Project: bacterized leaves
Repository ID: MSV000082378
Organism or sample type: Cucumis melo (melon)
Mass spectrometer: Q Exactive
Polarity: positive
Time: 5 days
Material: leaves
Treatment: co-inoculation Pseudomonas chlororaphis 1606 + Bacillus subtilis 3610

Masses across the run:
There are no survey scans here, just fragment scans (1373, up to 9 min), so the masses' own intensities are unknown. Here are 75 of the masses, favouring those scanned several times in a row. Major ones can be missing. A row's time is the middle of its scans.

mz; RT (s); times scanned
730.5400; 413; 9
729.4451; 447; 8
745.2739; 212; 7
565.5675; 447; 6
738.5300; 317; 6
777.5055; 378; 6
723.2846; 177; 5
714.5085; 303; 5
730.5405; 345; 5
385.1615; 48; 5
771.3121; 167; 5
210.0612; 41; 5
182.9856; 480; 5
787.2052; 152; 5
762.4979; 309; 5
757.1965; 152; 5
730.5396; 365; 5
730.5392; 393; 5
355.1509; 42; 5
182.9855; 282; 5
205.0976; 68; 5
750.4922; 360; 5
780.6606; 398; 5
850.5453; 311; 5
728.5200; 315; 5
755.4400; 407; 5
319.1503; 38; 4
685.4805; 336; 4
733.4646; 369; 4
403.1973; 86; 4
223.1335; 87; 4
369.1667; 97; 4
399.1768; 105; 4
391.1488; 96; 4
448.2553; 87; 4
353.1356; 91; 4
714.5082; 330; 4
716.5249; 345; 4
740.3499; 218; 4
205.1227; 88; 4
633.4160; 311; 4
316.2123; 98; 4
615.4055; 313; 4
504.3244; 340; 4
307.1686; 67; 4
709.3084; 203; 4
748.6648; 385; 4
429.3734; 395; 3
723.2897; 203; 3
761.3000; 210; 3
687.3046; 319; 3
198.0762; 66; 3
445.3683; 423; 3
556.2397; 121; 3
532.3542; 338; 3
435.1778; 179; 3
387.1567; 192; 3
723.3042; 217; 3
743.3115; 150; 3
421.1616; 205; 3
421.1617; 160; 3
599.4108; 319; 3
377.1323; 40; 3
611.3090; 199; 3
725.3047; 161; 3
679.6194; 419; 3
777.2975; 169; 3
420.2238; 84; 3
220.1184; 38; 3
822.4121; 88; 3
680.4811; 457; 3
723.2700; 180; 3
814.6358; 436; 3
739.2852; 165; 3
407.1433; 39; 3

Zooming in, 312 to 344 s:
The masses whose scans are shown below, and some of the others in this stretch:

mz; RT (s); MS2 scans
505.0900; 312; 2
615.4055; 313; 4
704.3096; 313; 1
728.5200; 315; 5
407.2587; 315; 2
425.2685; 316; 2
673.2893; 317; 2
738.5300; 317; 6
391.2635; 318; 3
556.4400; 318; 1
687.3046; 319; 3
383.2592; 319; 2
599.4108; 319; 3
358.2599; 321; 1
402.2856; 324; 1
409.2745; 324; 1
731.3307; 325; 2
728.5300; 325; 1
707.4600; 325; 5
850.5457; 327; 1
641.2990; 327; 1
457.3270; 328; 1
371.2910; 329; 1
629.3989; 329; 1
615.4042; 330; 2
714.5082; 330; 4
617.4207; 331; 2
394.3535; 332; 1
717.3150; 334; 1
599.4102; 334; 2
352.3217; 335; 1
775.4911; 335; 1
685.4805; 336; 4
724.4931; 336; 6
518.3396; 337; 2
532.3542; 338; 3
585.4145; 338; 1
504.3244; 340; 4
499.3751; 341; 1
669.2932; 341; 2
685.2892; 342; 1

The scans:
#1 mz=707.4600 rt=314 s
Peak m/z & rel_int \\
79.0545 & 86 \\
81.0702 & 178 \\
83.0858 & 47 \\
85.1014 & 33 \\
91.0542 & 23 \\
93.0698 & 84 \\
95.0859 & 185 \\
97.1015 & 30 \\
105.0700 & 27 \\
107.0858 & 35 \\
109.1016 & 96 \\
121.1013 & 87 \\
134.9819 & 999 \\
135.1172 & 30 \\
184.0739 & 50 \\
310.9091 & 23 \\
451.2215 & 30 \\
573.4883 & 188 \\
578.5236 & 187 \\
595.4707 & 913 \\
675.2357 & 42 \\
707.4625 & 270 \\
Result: Ion C38H69NaO8P+, likely [M+Na]+ of C38H69O8P; structure open. Confidence 0.94. Class: Glycerophospholipids.
Peak assignments:
- 707.4625 C38H69NaO8P+ (precursor)
- 134.9819 CH5NaO4P+
- 121.1013 C9H13+
- 109.1016 C8H13+
- 95.0859 C7H11+
- 93.0698 C7H9+
- 83.0858 C6H11+
- 81.0702 C6H9+
- 79.0545 C6H7+

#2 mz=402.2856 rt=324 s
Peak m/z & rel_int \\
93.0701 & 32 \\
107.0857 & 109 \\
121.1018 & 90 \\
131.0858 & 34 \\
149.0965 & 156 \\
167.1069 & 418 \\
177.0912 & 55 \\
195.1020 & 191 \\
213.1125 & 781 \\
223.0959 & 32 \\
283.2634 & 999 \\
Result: Tentative composition C21H40NO6+. Confidence 0.66.
Peak assignments:
- 283.2634 C18H35O2+ loss of C3H5NO4
- 213.1125 C11H17O4+ loss of C10H23NO2
- 195.1020 C11H15O3+
- 177.0912 C11H13O2+
- 167.1069 C10H15O2+
- 149.0965 C10H13O+
- 121.1018 C9H13+
- 107.0857 C8H11+

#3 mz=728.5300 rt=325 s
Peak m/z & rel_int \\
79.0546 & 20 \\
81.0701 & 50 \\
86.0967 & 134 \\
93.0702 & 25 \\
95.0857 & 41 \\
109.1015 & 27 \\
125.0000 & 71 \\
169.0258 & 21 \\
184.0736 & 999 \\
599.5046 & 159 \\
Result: Ranked ion formulas (unconfirmed): C38H75NNaO10+, score 0.56. If right, neutral C38H75NO10, [M+Na]+. Assuming C38H75NNaO10+: fragments: 95.0857 C7H11+, 86.0967 C5H12N+, 81.0701 C6H9+. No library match.

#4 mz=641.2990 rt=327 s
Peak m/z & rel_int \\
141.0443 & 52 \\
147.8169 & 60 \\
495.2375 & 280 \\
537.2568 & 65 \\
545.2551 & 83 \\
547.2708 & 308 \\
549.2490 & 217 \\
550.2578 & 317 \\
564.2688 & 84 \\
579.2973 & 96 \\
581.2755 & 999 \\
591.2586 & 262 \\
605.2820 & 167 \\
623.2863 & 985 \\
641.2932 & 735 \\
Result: Mass differences fit H2O to 623.2863, C2H4O2 to 581.2755. Low-mass fragments fit 141.0443 C9H5N2+. Ranked ion formulas (unconfirmed): C36H41N4O7+, score 0.17. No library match.

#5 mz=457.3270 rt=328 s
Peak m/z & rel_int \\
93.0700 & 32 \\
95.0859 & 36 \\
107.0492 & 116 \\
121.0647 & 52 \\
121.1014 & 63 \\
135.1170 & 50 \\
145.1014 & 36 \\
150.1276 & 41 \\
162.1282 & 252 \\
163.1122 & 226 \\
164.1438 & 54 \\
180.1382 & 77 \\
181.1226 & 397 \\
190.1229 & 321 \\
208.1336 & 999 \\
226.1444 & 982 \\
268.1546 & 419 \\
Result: Low-mass fragments fit 164.1438 C11H18N+, 163.1122 C11H15O+, 162.1282 C11H16N+, 121.1014 C9H13+, 107.0492 C7H7O+. Ranked ion formulas (unconfirmed): C24H45N2O6+, score 0.23. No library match.

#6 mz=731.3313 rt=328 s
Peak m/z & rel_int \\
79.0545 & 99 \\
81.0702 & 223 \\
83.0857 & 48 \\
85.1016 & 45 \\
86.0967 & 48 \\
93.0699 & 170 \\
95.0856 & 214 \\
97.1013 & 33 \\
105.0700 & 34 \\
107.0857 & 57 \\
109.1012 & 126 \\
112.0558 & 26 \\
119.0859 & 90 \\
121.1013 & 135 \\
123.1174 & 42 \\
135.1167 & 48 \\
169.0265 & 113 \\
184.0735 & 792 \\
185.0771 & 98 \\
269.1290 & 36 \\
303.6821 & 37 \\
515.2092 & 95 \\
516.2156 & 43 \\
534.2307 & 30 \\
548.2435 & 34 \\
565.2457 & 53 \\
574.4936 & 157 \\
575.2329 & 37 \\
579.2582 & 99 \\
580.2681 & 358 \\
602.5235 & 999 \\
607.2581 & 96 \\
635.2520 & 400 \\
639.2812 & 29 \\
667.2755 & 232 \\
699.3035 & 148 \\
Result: Mass differences fit CH4O to 699.3035. Low-mass fragments fit 121.1013 C9H13+, 119.0859 C9H11+, 109.1012 C8H13+, 107.0857 C8H11+, 95.0856 C7H11+, 93.0699 C7H9+, 81.0702 C6H9+, 79.0545 C6H7+. No formula scored well. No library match.

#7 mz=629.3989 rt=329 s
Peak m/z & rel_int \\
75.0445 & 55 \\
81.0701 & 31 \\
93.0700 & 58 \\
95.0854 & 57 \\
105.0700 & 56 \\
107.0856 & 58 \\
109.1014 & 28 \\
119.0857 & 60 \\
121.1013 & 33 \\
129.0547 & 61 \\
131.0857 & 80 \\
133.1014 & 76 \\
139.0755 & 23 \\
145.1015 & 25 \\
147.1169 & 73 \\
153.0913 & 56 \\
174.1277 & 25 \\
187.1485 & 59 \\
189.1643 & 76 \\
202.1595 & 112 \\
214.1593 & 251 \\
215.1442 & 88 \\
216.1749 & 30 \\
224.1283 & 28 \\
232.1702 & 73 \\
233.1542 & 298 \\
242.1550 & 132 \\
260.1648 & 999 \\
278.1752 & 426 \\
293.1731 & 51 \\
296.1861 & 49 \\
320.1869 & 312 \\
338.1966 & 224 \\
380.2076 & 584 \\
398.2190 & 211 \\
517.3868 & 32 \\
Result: Low-mass fragments fit 147.1169 C11H15+, 133.1014 C10H13+, 131.0857 C10H11+, 129.0547 C6H9O3+, 119.0857 C9H11+, 107.0856 C8H11+, 105.0700 C8H9+, 95.0854 C7H11+, 93.0700 C7H9+, 75.0445 C3H7O2+. No formula scored well. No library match.

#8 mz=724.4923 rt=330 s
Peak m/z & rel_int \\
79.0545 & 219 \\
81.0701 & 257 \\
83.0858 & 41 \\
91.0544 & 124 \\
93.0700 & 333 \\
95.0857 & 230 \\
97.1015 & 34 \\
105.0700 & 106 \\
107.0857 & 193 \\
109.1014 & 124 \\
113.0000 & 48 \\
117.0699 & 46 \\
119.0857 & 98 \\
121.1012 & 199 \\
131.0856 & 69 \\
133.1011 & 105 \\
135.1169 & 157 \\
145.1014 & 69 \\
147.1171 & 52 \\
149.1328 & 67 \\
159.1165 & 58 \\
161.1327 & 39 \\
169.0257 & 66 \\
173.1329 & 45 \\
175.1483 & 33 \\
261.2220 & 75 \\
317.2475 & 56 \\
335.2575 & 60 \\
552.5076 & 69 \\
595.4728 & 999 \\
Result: Tentative composition C38H72NNaO8P+. Another ion of the same compound would help confirm this. Confidence 0.89.
Peak assignments:
- 317.2475 C21H33O2+
- 261.2220 C18H29O+
- 173.1329 C13H17+
- 159.1165 C12H15+
- 149.1328 C11H17+
- 147.1171 C11H15+
- 145.1014 C11H13+
- 135.1169 C10H15+
- 133.1011 C10H13+
- 131.0856 C10H11+
- 121.1012 C9H13+
- 119.0857 C9H11+
- 117.0699 C9H9+
- 109.1014 C8H13+
- 107.0857 C8H11+
- 105.0700 C8H9+
- 95.0857 C7H11+
- 93.0700 C7H9+
- 91.0544 C7H7+
- 83.0858 C6H11+
- 81.0701 C6H9+
- 79.0545 C6H7+

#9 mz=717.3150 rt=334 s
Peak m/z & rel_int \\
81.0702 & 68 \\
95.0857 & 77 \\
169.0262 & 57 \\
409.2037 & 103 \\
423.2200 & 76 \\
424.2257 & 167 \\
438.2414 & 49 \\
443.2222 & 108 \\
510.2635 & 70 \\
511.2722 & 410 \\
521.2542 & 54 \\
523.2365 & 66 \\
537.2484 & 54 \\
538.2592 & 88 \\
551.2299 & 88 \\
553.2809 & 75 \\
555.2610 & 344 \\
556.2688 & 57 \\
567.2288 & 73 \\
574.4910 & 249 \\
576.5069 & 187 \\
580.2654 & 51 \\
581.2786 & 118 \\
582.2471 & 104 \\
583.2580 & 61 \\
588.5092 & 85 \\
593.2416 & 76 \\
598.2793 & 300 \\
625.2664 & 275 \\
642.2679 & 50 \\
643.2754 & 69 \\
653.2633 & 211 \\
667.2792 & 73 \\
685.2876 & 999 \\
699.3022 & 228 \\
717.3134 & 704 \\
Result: Tentative composition C38H45N4O10+. Confidence 0.67.
Possible structures for C38H44N4O10 [M+H]+ (probability):
- COC(=O)CCc1c(CC(=O)OC)c2cc3nc(cc4nc(cc5[nH]c(cc1[nH]2)c(CCC(=O)OC)c5CC(=O)OC)C(C)(O)C4(C)O)C(C)=C3C (11%)
- COC(=O)CCc1c(CC(=O)OC)c2cc3nc(cc4[nH]c(cc5nc(cc1[nH]2)C(O)(CCC(=O)OC)C5(O)CC(=O)OC)c(C)c4C)C(C)=C3C (7%)
- something else (82%)
Peak assignments:
- 717.3134 C38H45N4O10+ (precursor)
- 699.3022 C38H43N4O9+ loss of H2O
- 685.2876 C37H41N4O9+ loss of CH4O
- 667.2792 C37H39N4O8+
- 653.2633 C36H37N4O8+
- 643.2754 C35H39N4O8+ loss of C3H6O2
- 642.2679 C37H40NO9+ loss of CH5N3O
- 625.2664 C35H37N4O7+ loss of C3H8O3
- 583.2580 C33H35N4O6+ loss of C5H10O4
- 581.2786 C34H37N4O5+ loss of C4H8O5
- 580.2654 C31H38N3O8+ loss of C7H7NO2
- 567.2288 C37H31N2O4+
- 555.2610 C32H35N4O5+ loss of C6H10O5
- 538.2592 C34H36NO5+ loss of C4H9N3O5
- 510.2635 C33H36NO4+
- 409.2037 C26H25N4O+
- 95.0857 C7H11+
- 81.0702 C6H9+

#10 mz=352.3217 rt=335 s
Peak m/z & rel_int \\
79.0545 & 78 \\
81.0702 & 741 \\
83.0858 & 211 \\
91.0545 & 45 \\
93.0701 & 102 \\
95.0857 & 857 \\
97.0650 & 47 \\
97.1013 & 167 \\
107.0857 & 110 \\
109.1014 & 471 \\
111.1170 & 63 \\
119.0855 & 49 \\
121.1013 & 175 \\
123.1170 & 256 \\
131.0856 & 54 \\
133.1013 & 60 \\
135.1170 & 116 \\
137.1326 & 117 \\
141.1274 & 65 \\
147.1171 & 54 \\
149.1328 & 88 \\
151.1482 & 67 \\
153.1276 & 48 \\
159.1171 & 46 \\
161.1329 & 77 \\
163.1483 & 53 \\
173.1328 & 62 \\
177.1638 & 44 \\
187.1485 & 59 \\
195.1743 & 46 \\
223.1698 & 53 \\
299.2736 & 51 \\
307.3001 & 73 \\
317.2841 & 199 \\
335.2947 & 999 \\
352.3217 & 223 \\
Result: A weak lead: FA 22:3, C22H38O2, [M+NH4]+. Confidence 0.55.
Peak assignments:
- 352.3217 C22H42NO2+ (precursor)
- 335.2947 C22H39O2+ loss of NH3
- 317.2841 C22H37O+ loss of H2O + NH3
- 307.3001 C21H39O+ loss of CH3NO
- 299.2736 C22H35+ loss of 2 H2O + NH3
- 223.1698 C14H23O2+ loss of C8H19N
- 195.1743 C13H23O+ loss of C9H19NO
- 187.1485 C14H19+
- 177.1638 C13H21+ loss of C9H21NO2
- 173.1328 C13H17+
- 163.1483 C12H19+ loss of C10H23NO2
- 161.1329 C12H17+
- 159.1171 C12H15+
- 153.1276 C10H17O+ loss of C12H25NO
- 151.1482 C11H19+
- 149.1328 C11H17+
- 147.1171 C11H15+
- 141.1274 C9H17O+
- 137.1326 C10H17+
- 135.1170 C10H15+
- 133.1013 C10H13+
- 131.0856 C10H11+
- 123.1170 C9H15+
- 121.1013 C9H13+
- 119.0855 C9H11+
- 111.1170 C8H15+
- 109.1014 C8H13+
- 107.0857 C8H11+
- 97.1013 C7H13+
- 97.0650 C6H9O+
- 95.0857 C7H11+
- 93.0701 C7H9+
- 91.0545 C7H7+
- 83.0858 C6H11+
- 81.0702 C6H9+
- 79.0545 C6H7+

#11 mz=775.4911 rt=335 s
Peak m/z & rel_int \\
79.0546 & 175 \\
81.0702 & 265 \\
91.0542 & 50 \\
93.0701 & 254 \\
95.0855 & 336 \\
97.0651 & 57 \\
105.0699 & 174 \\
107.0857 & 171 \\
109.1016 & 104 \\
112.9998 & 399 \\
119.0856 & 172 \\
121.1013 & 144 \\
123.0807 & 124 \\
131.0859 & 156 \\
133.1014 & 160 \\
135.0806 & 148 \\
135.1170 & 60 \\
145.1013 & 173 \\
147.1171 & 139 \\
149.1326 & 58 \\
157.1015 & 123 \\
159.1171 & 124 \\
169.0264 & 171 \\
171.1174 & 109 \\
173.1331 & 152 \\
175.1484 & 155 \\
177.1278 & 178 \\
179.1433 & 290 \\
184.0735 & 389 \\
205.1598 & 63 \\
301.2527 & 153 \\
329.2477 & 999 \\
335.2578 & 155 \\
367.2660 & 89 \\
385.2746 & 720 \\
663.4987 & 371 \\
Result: Low-mass fragments fit 173.1331 C13H17+, 171.1174 C13H15+, 159.1171 C12H15+, 157.1015 C12H13+, 149.1326 C11H17+, 147.1171 C11H15+, 145.1013 C11H13+, 135.1170 C10H15+, 135.0806 C9H11O+, 133.1014 C10H13+, 131.0859 C10H11+, 123.0807 C8H11O+, 121.1013 C9H13+, 119.0856 C9H11+, 109.1016 C8H13+, 107.0857 C8H11+, 105.0699 C8H9+, 97.0651 C6H9O+, 95.0855 C7H11+, 93.0701 C7H9+, 81.0702 C6H9+, 79.0546 C6H7+. No formula scored well. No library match.

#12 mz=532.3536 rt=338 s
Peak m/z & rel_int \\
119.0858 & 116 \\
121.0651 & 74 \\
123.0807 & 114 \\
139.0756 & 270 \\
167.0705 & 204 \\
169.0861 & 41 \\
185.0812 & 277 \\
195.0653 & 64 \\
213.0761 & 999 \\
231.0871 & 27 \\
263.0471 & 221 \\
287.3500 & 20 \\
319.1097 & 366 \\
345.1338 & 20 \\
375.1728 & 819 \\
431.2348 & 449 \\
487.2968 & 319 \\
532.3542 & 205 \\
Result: Mass differences fit C2H7N to 487.2968. Low-mass fragments fit 123.0807 C8H11O+, 121.0651 C8H9O+, 119.0858 C9H11+. No formula scored well. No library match.

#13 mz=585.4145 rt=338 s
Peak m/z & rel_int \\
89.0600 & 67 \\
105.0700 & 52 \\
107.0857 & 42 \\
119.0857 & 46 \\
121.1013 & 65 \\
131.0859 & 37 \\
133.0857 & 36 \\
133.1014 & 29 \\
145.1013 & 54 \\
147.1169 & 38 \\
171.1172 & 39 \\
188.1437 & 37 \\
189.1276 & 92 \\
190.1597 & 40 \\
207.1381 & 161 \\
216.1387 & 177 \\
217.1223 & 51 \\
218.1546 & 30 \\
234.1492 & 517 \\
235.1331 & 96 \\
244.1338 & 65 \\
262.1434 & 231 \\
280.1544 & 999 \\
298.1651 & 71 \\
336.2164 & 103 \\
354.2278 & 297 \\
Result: Low-mass fragments fit 145.1013 C11H13+, 121.1013 C9H13+, 105.0700 C8H9+, 89.0600 C4H9O2+. No formula scored well. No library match.

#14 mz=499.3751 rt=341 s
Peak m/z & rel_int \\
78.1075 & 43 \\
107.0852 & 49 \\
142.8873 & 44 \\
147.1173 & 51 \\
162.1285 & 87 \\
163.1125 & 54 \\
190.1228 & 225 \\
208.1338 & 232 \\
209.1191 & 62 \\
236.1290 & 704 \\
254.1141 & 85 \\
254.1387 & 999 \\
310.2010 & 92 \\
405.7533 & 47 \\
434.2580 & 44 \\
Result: Tentative composition C27H51N2O6+. Confidence 0.61.
Peak assignments:
- 310.2010 C17H28NO4+ loss of C10H23NO2
- 254.1387 C13H20NO4+
- 236.1290 C13H18NO3+
- 208.1338 C12H18NO2+
- 190.1228 C12H16NO+
- 163.1125 C11H15O+
- 162.1285 C11H16N+
- 147.1173 C11H15+
- 107.0852 C8H11+

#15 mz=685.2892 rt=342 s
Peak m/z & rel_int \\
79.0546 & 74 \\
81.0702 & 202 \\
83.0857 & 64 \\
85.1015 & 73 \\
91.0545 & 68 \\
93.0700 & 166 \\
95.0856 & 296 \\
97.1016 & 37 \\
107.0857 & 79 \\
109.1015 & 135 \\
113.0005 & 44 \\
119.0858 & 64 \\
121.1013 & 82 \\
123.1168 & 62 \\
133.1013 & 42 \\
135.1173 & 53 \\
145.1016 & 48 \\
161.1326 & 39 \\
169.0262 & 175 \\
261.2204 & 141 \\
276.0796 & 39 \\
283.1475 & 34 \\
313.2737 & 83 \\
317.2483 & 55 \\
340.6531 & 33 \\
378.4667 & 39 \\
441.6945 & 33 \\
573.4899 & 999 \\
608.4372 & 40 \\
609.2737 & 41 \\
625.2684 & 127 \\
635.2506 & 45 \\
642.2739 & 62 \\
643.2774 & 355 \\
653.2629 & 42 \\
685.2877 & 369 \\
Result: Ion C37H41N4O9+, likely [M+H]+ of C37H40N4O9; structure open. This scan alone may not settle the call. Confidence 0.79.
Peak assignments:
- 685.2877 C37H41N4O9+ (precursor)
- 653.2629 C36H37N4O8+ loss of CH4O
- 643.2774 C35H39N4O8+ loss of C2H2O
- 635.2506 C36H35N4O7+
- 625.2684 C35H37N4O7+ loss of C2H4O2
- 609.2737 C35H37N4O6+ loss of C2H4O3
- 317.2483 C21H33O2+
- 261.2204 C16H27N3+•
- 145.1016 C11H13+
- 135.1173 C10H15+
- 133.1013 C10H13+
- 123.1168 C9H15+
- 121.1013 C9H13+
- 119.0858 C9H11+
- 109.1015 C8H13+
- 107.0857 C8H11+
- 95.0856 C7H11+
- 93.0700 C7H9+
- 91.0545 C7H7+
- 85.1015 C6H13+
- 83.0857 C6H11+
- 81.0702 C6H9+
- 79.0546 C6H7+

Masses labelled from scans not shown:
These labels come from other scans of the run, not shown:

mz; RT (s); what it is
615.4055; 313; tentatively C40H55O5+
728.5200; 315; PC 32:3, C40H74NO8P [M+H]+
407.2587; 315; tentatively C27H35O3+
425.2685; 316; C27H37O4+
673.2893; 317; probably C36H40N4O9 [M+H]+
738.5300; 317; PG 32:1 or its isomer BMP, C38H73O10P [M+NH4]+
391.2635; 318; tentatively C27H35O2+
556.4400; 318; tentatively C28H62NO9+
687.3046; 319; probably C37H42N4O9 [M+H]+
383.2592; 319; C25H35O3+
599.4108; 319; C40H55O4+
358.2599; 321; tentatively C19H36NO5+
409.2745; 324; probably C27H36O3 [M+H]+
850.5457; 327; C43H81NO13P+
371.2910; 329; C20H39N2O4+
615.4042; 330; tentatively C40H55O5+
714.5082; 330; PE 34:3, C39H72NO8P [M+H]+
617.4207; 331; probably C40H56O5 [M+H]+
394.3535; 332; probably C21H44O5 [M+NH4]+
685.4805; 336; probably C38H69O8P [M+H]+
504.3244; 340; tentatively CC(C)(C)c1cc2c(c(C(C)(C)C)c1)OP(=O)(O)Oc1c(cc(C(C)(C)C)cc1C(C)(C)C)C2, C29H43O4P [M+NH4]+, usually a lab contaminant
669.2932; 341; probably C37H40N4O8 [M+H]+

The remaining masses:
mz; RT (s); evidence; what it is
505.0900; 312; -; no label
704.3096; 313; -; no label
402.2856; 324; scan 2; tentatively C21H40NO6+
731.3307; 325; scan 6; no label
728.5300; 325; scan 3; no label
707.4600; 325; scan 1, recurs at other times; probably C38H69O8P [M+Na]+ (perhaps background, or a peak's tail)
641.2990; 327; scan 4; no label
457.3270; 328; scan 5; no label
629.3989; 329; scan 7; no label
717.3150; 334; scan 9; tentatively C38H45N4O10+
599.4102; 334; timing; probably [M+H-H2O]+ of the molecule that gives 617.4207 (C40H56O5)
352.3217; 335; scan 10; tentatively FA 22:3, C22H38O2 [M+NH4]+
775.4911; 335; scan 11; no label
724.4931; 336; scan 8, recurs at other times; tentatively C38H72NNaO8P+ (perhaps background, or a peak's tail)
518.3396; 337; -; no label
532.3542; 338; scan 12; no label
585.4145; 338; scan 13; no label
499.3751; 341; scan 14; tentatively C27H51N2O6+
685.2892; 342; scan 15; probably C37H40N4O9 [M+H]+

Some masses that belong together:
- At 331 s, 2 masses probably come from one molecule, C40H56O5: 617.4207 [M+H]+ and 599.4102 [M+H-H2O]+.